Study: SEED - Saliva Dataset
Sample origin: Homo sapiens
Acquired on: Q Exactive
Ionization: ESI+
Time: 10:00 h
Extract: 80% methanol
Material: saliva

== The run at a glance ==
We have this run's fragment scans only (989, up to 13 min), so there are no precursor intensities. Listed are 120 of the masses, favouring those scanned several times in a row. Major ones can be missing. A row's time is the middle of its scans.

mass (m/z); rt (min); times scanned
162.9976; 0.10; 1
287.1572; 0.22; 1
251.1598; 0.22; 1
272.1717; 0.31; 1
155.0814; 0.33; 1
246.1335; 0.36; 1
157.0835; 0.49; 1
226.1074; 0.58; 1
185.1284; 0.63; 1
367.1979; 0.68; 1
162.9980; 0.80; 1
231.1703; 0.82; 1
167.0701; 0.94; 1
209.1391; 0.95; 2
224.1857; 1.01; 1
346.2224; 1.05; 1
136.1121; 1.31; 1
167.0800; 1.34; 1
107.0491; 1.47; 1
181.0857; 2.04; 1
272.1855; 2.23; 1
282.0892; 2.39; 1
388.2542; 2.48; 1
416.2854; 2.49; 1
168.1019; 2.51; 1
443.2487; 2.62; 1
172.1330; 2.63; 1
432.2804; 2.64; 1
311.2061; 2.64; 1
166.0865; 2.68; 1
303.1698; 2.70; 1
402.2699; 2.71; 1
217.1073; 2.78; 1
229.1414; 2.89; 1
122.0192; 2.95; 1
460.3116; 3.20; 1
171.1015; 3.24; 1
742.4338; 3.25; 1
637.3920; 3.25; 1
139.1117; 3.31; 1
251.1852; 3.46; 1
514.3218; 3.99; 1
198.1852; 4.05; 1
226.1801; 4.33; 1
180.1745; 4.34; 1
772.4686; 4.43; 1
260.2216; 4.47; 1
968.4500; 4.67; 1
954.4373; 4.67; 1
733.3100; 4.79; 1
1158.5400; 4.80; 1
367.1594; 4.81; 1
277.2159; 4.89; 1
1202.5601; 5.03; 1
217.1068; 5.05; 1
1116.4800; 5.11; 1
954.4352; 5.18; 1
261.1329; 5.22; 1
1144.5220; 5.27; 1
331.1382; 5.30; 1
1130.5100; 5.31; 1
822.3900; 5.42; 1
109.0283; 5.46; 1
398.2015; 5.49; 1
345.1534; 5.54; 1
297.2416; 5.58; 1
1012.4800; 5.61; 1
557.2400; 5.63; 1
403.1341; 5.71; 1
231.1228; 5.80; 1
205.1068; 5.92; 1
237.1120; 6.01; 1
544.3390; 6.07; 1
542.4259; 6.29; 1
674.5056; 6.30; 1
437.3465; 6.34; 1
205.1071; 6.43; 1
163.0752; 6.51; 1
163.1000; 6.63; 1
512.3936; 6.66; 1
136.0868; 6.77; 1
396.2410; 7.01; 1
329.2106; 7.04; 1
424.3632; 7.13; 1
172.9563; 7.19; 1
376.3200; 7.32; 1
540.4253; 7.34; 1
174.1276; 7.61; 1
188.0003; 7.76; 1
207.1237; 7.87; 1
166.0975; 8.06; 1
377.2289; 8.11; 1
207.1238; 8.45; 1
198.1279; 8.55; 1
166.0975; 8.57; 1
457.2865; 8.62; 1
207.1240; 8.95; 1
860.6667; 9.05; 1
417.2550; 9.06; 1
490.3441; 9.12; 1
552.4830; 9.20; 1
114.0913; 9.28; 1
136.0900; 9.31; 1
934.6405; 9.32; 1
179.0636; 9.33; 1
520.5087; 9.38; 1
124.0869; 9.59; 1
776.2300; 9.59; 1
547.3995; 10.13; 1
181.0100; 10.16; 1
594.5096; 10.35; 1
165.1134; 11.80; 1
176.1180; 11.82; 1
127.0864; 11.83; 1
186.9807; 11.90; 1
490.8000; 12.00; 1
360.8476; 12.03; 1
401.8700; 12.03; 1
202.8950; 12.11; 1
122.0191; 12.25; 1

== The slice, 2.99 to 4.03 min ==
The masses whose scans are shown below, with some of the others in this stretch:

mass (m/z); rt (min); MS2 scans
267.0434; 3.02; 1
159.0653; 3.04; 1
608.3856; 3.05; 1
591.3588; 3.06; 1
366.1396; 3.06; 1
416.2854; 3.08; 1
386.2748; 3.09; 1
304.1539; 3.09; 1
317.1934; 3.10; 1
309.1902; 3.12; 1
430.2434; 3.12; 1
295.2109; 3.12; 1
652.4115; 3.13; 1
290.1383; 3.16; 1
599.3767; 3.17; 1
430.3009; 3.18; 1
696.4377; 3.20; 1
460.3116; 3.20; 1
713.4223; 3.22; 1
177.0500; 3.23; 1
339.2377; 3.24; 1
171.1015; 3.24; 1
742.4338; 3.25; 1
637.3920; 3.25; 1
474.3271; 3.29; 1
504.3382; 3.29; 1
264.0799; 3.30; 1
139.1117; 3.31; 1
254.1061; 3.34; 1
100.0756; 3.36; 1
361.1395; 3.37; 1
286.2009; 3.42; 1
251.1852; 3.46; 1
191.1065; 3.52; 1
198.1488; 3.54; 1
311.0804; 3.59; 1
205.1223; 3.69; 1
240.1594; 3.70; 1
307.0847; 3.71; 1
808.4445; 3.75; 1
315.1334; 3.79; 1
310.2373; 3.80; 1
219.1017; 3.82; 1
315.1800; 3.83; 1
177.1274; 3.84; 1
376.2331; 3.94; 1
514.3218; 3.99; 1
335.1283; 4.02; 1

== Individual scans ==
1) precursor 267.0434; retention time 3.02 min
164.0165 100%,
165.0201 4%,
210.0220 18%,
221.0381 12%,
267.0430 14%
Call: Ion C11H11N2O4S+, likely [M+H]+ of C11H10N2O4S; structure open. Estimated probability 0.98.
Peak formulas, by exact mass:
m/z 164.0165 C8H6NOS+
m/z 210.0220 C9H8NO3S+ (C2H3NO lost)
m/z 221.0381 C10H9N2O2S+ (CH2O2 lost)
m/z 267.0430 C11H11N2O4S+ precursor

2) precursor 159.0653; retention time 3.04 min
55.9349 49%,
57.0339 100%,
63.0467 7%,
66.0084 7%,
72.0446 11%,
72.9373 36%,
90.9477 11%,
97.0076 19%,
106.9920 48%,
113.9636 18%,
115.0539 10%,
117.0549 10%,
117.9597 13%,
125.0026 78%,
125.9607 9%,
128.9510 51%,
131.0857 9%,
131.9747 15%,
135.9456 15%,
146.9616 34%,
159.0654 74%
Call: Best ion formula, uncertain: C7H11O4+. A better scan would help confirm this. Some main peaks are unassigned, so the spectrum may be mixed.

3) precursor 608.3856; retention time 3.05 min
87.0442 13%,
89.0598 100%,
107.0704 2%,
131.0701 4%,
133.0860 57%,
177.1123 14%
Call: [M+NH4]+ of C26H54O14. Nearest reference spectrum HO-PEG13-OH, OCCOCCOCCOCCOCCOCCOCCOCCOCCOCCOCCOCCOCCO; the fit is partial, so an isomer is as likely.
Peak formulas, by exact mass:
m/z 87.0442 C4H7O2+
m/z 89.0598 C4H9O2+
m/z 133.0860 C6H13O3+
m/z 177.1123 C8H17O4+

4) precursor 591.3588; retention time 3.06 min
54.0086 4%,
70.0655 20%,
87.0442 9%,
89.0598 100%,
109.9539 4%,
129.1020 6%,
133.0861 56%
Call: Appears at about the same time as scan 3, and the two masses fit one molecule, C26H54O14, as [M+NH4]+ there and [M+H]+ here. Without that clue: Low-mass fragments fit 133.0861 C6H13O3+, 89.0598 C4H9O2+, 87.0442 C4H7O2+, 70.0655 C4H8N+. Possible markers: 133.0861 (polyethylene glycol unit), 89.0598 (polyethylene glycol unit), 70.0655 (proline immonium).

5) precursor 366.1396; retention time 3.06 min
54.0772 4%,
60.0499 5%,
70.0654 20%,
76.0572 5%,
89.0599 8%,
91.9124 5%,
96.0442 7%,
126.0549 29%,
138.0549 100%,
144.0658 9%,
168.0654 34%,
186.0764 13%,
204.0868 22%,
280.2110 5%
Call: [M+H-H2O]+ of Gal.beta.1-4GlcNAc (C14H25NO11); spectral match. CC(=O)NC1C(O)OC(CO)C(OC2OC(CO)C(O)C(O)C2O)C1O Ambiguous: Glycan Lacto-N-biose (CC(=O)NC1C(O)OC(CO)C(O)C1OC1OC(CO)C(O)C(O)C1O) fits too. Compound class: Organooxygen compounds.
Peak formulas, by exact mass:
m/z 126.0549 C6H8NO2+
m/z 138.0549 C7H8NO2+
m/z 144.0658 C6H10NO3+
m/z 168.0654 C8H10NO3+
m/z 186.0764 C8H12NO4+
m/z 204.0868 C8H14NO5+

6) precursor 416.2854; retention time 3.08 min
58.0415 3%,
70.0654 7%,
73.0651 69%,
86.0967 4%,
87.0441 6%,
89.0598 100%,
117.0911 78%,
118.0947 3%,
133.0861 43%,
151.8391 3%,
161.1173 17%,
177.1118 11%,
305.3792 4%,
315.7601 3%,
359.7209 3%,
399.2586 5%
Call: [M+NH4]+ of C18H38O9, probably 3,6,9,12,15,18,21,24-octaoxahexacosan-1-ol, CCOCCOCCOCCOCCOCCOCCOCCOCCO. Estimated probability 0.74. Class: Organooxygen compounds.
Structure candidates for C18H38O9 [M+NH4]+, most likely first:
3,6,9,12,15,18,21,24-octaoxahexacosan-1-ol, CCOCCOCCOCCOCCOCCOCCOCCOCCO (0.74)
something else (0.26)
Peak formulas, by exact mass:
m/z 73.0651 C4H9O+
m/z 87.0441 C4H7O2+
m/z 89.0598 C4H9O2+
m/z 117.0911 C6H13O2+
m/z 133.0861 C6H13O3+
m/z 161.1173 C8H17O3+
m/z 177.1118 C8H17O4+
m/z 399.2586 C18H39O9+ (NH3 lost)

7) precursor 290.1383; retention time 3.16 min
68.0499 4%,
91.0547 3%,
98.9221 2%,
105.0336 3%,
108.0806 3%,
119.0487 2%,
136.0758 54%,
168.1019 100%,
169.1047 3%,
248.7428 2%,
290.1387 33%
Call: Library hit: Norcocaine; C16H19NO4; [M+H]+; O(C)C(=O)C1C2CCC(CC1OC(=O)c1ccccc1)N2. Class: Benzenoids / Benzene and substituted derivatives.
Peak formulas, by exact mass:
m/z 68.0499 C4H6N+
m/z 91.0547 C7H7+
m/z 105.0336 C7H5O+ benzoyl
m/z 108.0806 C7H10N+
m/z 119.0487 C8H7O+
m/z 136.0758 C8H10NO+
m/z 168.1019 C9H14NO2+
m/z 290.1387 C16H20NO4+ precursor

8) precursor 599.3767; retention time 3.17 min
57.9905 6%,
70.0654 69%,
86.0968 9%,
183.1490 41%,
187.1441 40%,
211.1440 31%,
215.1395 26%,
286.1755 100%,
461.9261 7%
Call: Ion C28H51N6O8+, likely [M+H]+ of C28H50N6O8; structure open. Estimated probability 0.99. Class: Polypeptides.
Peak formulas, by exact mass:
m/z 70.0654 C4H8N+
m/z 86.0968 C5H12N+
m/z 183.1490 C10H19N2O+
m/z 187.1441 C9H19N2O2+
m/z 211.1440 C11H19N2O2+
m/z 215.1395 C10H19N2O3+
m/z 286.1755 C13H24N3O4+

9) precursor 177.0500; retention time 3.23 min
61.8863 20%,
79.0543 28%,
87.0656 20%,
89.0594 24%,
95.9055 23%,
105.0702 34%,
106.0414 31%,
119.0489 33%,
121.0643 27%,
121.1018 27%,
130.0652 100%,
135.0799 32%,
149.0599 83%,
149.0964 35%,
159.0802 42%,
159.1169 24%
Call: Low-mass fragments fit 130.0652 C9H8N+, 89.0594 C4H9O2+. Possible markers: 130.0652 (indole methylene), 89.0594 (polyethylene glycol unit).

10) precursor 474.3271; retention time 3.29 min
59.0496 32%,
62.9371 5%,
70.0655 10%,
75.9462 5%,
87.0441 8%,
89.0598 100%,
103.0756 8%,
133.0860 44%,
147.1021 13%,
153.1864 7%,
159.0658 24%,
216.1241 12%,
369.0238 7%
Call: Ion C21H48NO10+, likely [M+NH4]+ of C21H44O10; structure open. Estimated probability 0.96. Class: Organooxygen compounds.
Structure candidates for C21H44O10 [M+NH4]+, most likely first:
CCOCCOCCOCCOCCOCCOCCOCCOCCOCCOC (0.12)
something else (0.88)
Peak formulas, by exact mass:
m/z 59.0496 C3H7O+
m/z 87.0441 C4H7O2+
m/z 89.0598 C4H9O2+
m/z 103.0756 C5H11O2+
m/z 133.0860 C6H13O3+
m/z 147.1021 C7H15O3+
m/z 159.0658 C7H11O4+
m/z 216.1241 C10H18NO4+

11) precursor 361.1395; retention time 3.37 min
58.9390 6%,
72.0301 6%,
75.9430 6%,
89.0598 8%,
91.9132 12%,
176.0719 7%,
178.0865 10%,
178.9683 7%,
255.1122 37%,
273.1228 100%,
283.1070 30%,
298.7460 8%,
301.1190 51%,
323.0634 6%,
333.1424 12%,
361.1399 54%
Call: Ion C18H21N2O6+, likely [M+H]+ of C18H20N2O6; structure open. Estimated probability 0.73.
Peak formulas, by exact mass:
m/z 89.0598 C4H9O2+
m/z 178.0865 C10H12NO2+
m/z 255.1122 C15H15N2O2+
m/z 273.1228 C15H17N2O3+ (C3H4O3 lost)
m/z 283.1070 C16H15N2O3+ (C2H6O3 lost)
m/z 301.1190 C16H17N2O4+ (C2H4O2 lost)
m/z 361.1399 C18H21N2O6+ precursor

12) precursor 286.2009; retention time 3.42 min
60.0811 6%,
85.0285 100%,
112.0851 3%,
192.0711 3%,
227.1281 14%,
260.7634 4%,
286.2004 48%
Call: Fragments are those of a acylcarnitine. Mass fits CAR 8:1, C15H27NO4, as [M+H]+. Double-bond position and branching are not determined.
Peak formulas, by exact mass:
m/z 60.0811 C3H10N+
m/z 85.0285 C4H5O2+
m/z 227.1281 C12H19O4+ (C3H9N lost)
m/z 286.2004 C15H28NO4+ precursor

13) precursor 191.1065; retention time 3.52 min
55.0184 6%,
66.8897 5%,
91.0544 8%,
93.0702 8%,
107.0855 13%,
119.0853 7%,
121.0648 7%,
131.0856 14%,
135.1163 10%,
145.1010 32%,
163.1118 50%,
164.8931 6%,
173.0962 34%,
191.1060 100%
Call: The ion is C12H15O2+. Estimated probability 1.00.
Peak formulas, by exact mass:
m/z 55.0184 C3H3O+
m/z 91.0544 C7H7+
m/z 93.0702 C7H9+ (C5H6O2 lost)
m/z 107.0855 C8H11+ (C4H4O2 lost)
m/z 119.0853 C9H11+ (C3H4O2 lost)
m/z 121.0648 C8H9O+ (C4H6O lost)
m/z 131.0856 C10H11+ (C2H4O2 lost)
m/z 135.1163 C10H15+ (C2O2 lost)
m/z 145.1010 C11H13+ (CH2O2 lost)
m/z 163.1118 C11H15O+ (CO lost)
m/z 173.0962 C12H13O+ (H2O lost)
m/z 191.1060 C12H15O2+ precursor

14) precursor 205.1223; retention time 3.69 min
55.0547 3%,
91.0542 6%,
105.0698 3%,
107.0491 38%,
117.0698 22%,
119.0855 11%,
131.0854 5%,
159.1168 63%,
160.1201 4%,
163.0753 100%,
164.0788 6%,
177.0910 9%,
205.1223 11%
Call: The ion is C13H17O2+. Estimated probability 1.00. Class: Phenylpropanoic acids.
Peak formulas, by exact mass:
m/z 91.0542 C7H7+
m/z 107.0491 C7H7O+ (C6H10O lost)
m/z 117.0698 C9H9+ (C4H8O2 lost)
m/z 119.0855 C9H11+ (C4H6O2 lost)
m/z 131.0854 C10H11+ (C3H6O2 lost)
m/z 159.1168 C12H15+ (CH2O2 lost)
m/z 163.0753 C10H11O2+ (C3H6 lost)
m/z 177.0910 C11H13O2+ (C2H4 lost)
m/z 205.1223 C13H17O2+ precursor

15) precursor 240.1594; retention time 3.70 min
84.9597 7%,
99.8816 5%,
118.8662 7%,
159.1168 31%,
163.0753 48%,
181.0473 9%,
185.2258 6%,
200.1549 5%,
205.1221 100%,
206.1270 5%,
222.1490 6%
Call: [M+NH4]+ of C13H18O3, probably 2-Hydroxyibuprofen, CC(C(=O)O)c1ccc(CC(C)(C)O)cc1. Estimated probability 0.79. Class: Phenylpropanoic acids.
Structure candidates for C13H18O3 [M+NH4]+, most likely first:
2-Hydroxyibuprofen, CC(C(=O)O)c1ccc(CC(C)(C)O)cc1 (0.79)
something else (0.21)
Peak formulas, by exact mass:
m/z 159.1168 C12H15+
m/z 163.0753 C10H11O2+
m/z 205.1221 C13H17O2+ (H2O + NH3 lost)
m/z 222.1490 C13H20NO2+ (H2O lost)

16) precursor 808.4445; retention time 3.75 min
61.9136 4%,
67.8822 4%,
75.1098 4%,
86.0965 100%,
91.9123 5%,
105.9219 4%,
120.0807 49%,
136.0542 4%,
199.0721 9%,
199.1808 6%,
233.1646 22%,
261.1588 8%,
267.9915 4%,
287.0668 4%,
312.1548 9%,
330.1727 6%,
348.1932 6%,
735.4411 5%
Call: Ion C38H62N7O12+, likely [M+H]+ of C38H61N7O12; structure open. Estimated probability 0.92. Class: Polypeptides.
Peak formulas, by exact mass:
m/z 86.0965 C5H12N+
m/z 120.0807 C8H10N+
m/z 199.1808 C11H23N2O+
m/z 233.1646 C14H21N2O+
m/z 312.1548 C14H22N3O5+

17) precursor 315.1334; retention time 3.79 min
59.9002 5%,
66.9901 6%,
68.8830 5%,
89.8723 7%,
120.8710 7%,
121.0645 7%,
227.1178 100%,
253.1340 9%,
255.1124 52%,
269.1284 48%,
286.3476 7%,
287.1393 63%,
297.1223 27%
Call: Ion C17H19N2O4+, likely [M+H]+ of C17H18N2O4; structure open. Estimated probability 0.96.
Peak formulas, by exact mass:
m/z 121.0645 C8H9O+
m/z 227.1178 C14H15N2O+ (C3H4O3 lost)
m/z 253.1340 C16H17N2O+ (CH2O3 lost)
m/z 255.1124 C15H15N2O2+ (C2H4O2 lost)
m/z 269.1284 C16H17N2O2+ (CH2O2 lost)
m/z 287.1393 C16H19N2O3+ (CO lost)
m/z 297.1223 C17H17N2O3+ (H2O lost)

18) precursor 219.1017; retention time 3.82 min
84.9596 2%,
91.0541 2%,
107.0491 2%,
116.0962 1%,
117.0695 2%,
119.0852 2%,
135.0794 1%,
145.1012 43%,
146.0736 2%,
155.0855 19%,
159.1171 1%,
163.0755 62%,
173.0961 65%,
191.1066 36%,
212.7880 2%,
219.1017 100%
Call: The ion is C13H15O3+. Estimated probability 1.00. Class: Phenylpropanoic acids.
Peak formulas, by exact mass:
m/z 145.1012 C11H13+ (C2H2O3 lost)
m/z 155.0855 C12H11+ (CH2O2 + H2O lost)
m/z 163.0755 C10H11O2+ (C3H4O lost)
m/z 173.0961 C12H13O+ (CH2O2 lost)
m/z 191.1066 C12H15O2+ (CO lost)
m/z 219.1017 C13H15O3+ precursor

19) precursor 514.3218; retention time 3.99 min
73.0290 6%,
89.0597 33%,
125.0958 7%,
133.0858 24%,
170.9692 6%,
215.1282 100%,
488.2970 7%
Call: Ion C23H48NO11+, likely [M+NH4]+ of C23H44O11; structure open. Estimated probability 0.97.
Peak formulas, by exact mass:
m/z 73.0290 C3H5O2+
m/z 89.0597 C4H9O2+
m/z 125.0958 C8H13O+
m/z 133.0858 C6H13O3+
m/z 215.1282 C11H19O4+

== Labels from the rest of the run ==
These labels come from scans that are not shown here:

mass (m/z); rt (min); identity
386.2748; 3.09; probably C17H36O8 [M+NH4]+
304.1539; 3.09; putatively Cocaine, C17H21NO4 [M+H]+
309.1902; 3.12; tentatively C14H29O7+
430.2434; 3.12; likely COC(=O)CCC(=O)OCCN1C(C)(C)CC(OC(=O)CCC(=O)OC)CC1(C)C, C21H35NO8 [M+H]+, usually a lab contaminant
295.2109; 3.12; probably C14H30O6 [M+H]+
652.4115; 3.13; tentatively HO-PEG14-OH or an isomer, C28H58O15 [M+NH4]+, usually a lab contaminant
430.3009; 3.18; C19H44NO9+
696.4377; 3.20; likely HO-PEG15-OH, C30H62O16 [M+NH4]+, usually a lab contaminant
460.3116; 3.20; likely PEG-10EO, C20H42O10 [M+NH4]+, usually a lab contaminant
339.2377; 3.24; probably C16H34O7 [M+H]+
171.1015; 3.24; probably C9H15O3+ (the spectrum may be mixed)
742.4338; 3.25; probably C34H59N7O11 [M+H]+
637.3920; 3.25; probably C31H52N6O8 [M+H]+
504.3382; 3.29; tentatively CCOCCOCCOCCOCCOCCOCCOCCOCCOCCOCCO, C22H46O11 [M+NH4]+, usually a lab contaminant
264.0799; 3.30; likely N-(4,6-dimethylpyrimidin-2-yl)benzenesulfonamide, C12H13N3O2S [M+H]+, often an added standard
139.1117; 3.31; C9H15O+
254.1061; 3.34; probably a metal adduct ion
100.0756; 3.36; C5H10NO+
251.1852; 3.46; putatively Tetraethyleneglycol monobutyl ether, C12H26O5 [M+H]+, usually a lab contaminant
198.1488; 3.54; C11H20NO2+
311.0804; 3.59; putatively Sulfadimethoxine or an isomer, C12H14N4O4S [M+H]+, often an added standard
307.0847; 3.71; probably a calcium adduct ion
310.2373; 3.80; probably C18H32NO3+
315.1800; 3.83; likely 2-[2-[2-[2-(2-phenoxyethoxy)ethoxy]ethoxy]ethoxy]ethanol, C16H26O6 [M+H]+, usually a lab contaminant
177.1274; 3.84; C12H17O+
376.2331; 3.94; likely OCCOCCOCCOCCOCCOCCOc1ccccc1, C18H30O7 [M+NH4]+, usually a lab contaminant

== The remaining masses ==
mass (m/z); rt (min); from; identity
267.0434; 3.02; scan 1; probably C11H10N2O4S [M+H]+
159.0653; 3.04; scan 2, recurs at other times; tentatively C7H11O4+ (the spectrum may be mixed) (perhaps background, or a peak's tail)
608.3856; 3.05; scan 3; tentatively HO-PEG13-OH or an isomer, C26H54O14 [M+NH4]+, usually a lab contaminant
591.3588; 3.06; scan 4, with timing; probably [M+H]+ of the molecule that gives 608.3856 (tentatively HO-PEG13-OH or an isomer), usually a lab contaminant
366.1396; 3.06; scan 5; putatively Gal.beta.1-4GlcNAc or an isomer, C14H25NO11 [M+H-H2O]+
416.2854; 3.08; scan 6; likely 3,6,9,12,15,18,21,24-octaoxahexacosan-1-ol, C18H38O9 [M+NH4]+, usually a lab contaminant
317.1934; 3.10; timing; probably [M+Na]+ of the molecule that gives 295.2109 (C14H30O6)
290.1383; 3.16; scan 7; putatively Norcocaine, C16H19NO4 [M+H]+
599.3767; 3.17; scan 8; probably C28H50N6O8 [M+H]+
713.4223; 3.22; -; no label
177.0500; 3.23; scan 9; no label
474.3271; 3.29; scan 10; probably C21H44O10 [M+NH4]+
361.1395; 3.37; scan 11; probably C18H20N2O6 [M+H]+
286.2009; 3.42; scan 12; CAR 8:1, C15H27NO4 [M+H]+
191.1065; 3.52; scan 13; C12H15O2+
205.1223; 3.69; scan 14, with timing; probably [M+H-H2O]+ of the molecule that gives 240.1594 (likely 2-Hydroxyibuprofen)
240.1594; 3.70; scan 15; likely 2-Hydroxyibuprofen, C13H18O3 [M+NH4]+
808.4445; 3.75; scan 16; probably C38H61N7O12 [M+H]+
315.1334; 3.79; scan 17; probably C17H18N2O4 [M+H]+
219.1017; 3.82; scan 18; C13H15O3+
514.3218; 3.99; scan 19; probably C23H44O11 [M+NH4]+
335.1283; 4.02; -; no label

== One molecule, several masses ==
- At 3.05 min, 2 masses probably come from one molecule, tentatively HO-PEG13-OH or an isomer (C26H54O14), usually a lab contaminant: 608.3856 [M+NH4]+ and 591.3588 [M+H]+.
- At 3.12 min, 2 masses probably come from one molecule, C14H30O6: 295.2109 [M+H]+ and 317.1934 [M+Na]+.
- At 3.70 min, 2 masses probably come from one molecule, likely 2-Hydroxyibuprofen (C13H18O3): 240.1594 [M+NH4]+ and 205.1223 [M+H-H2O]+.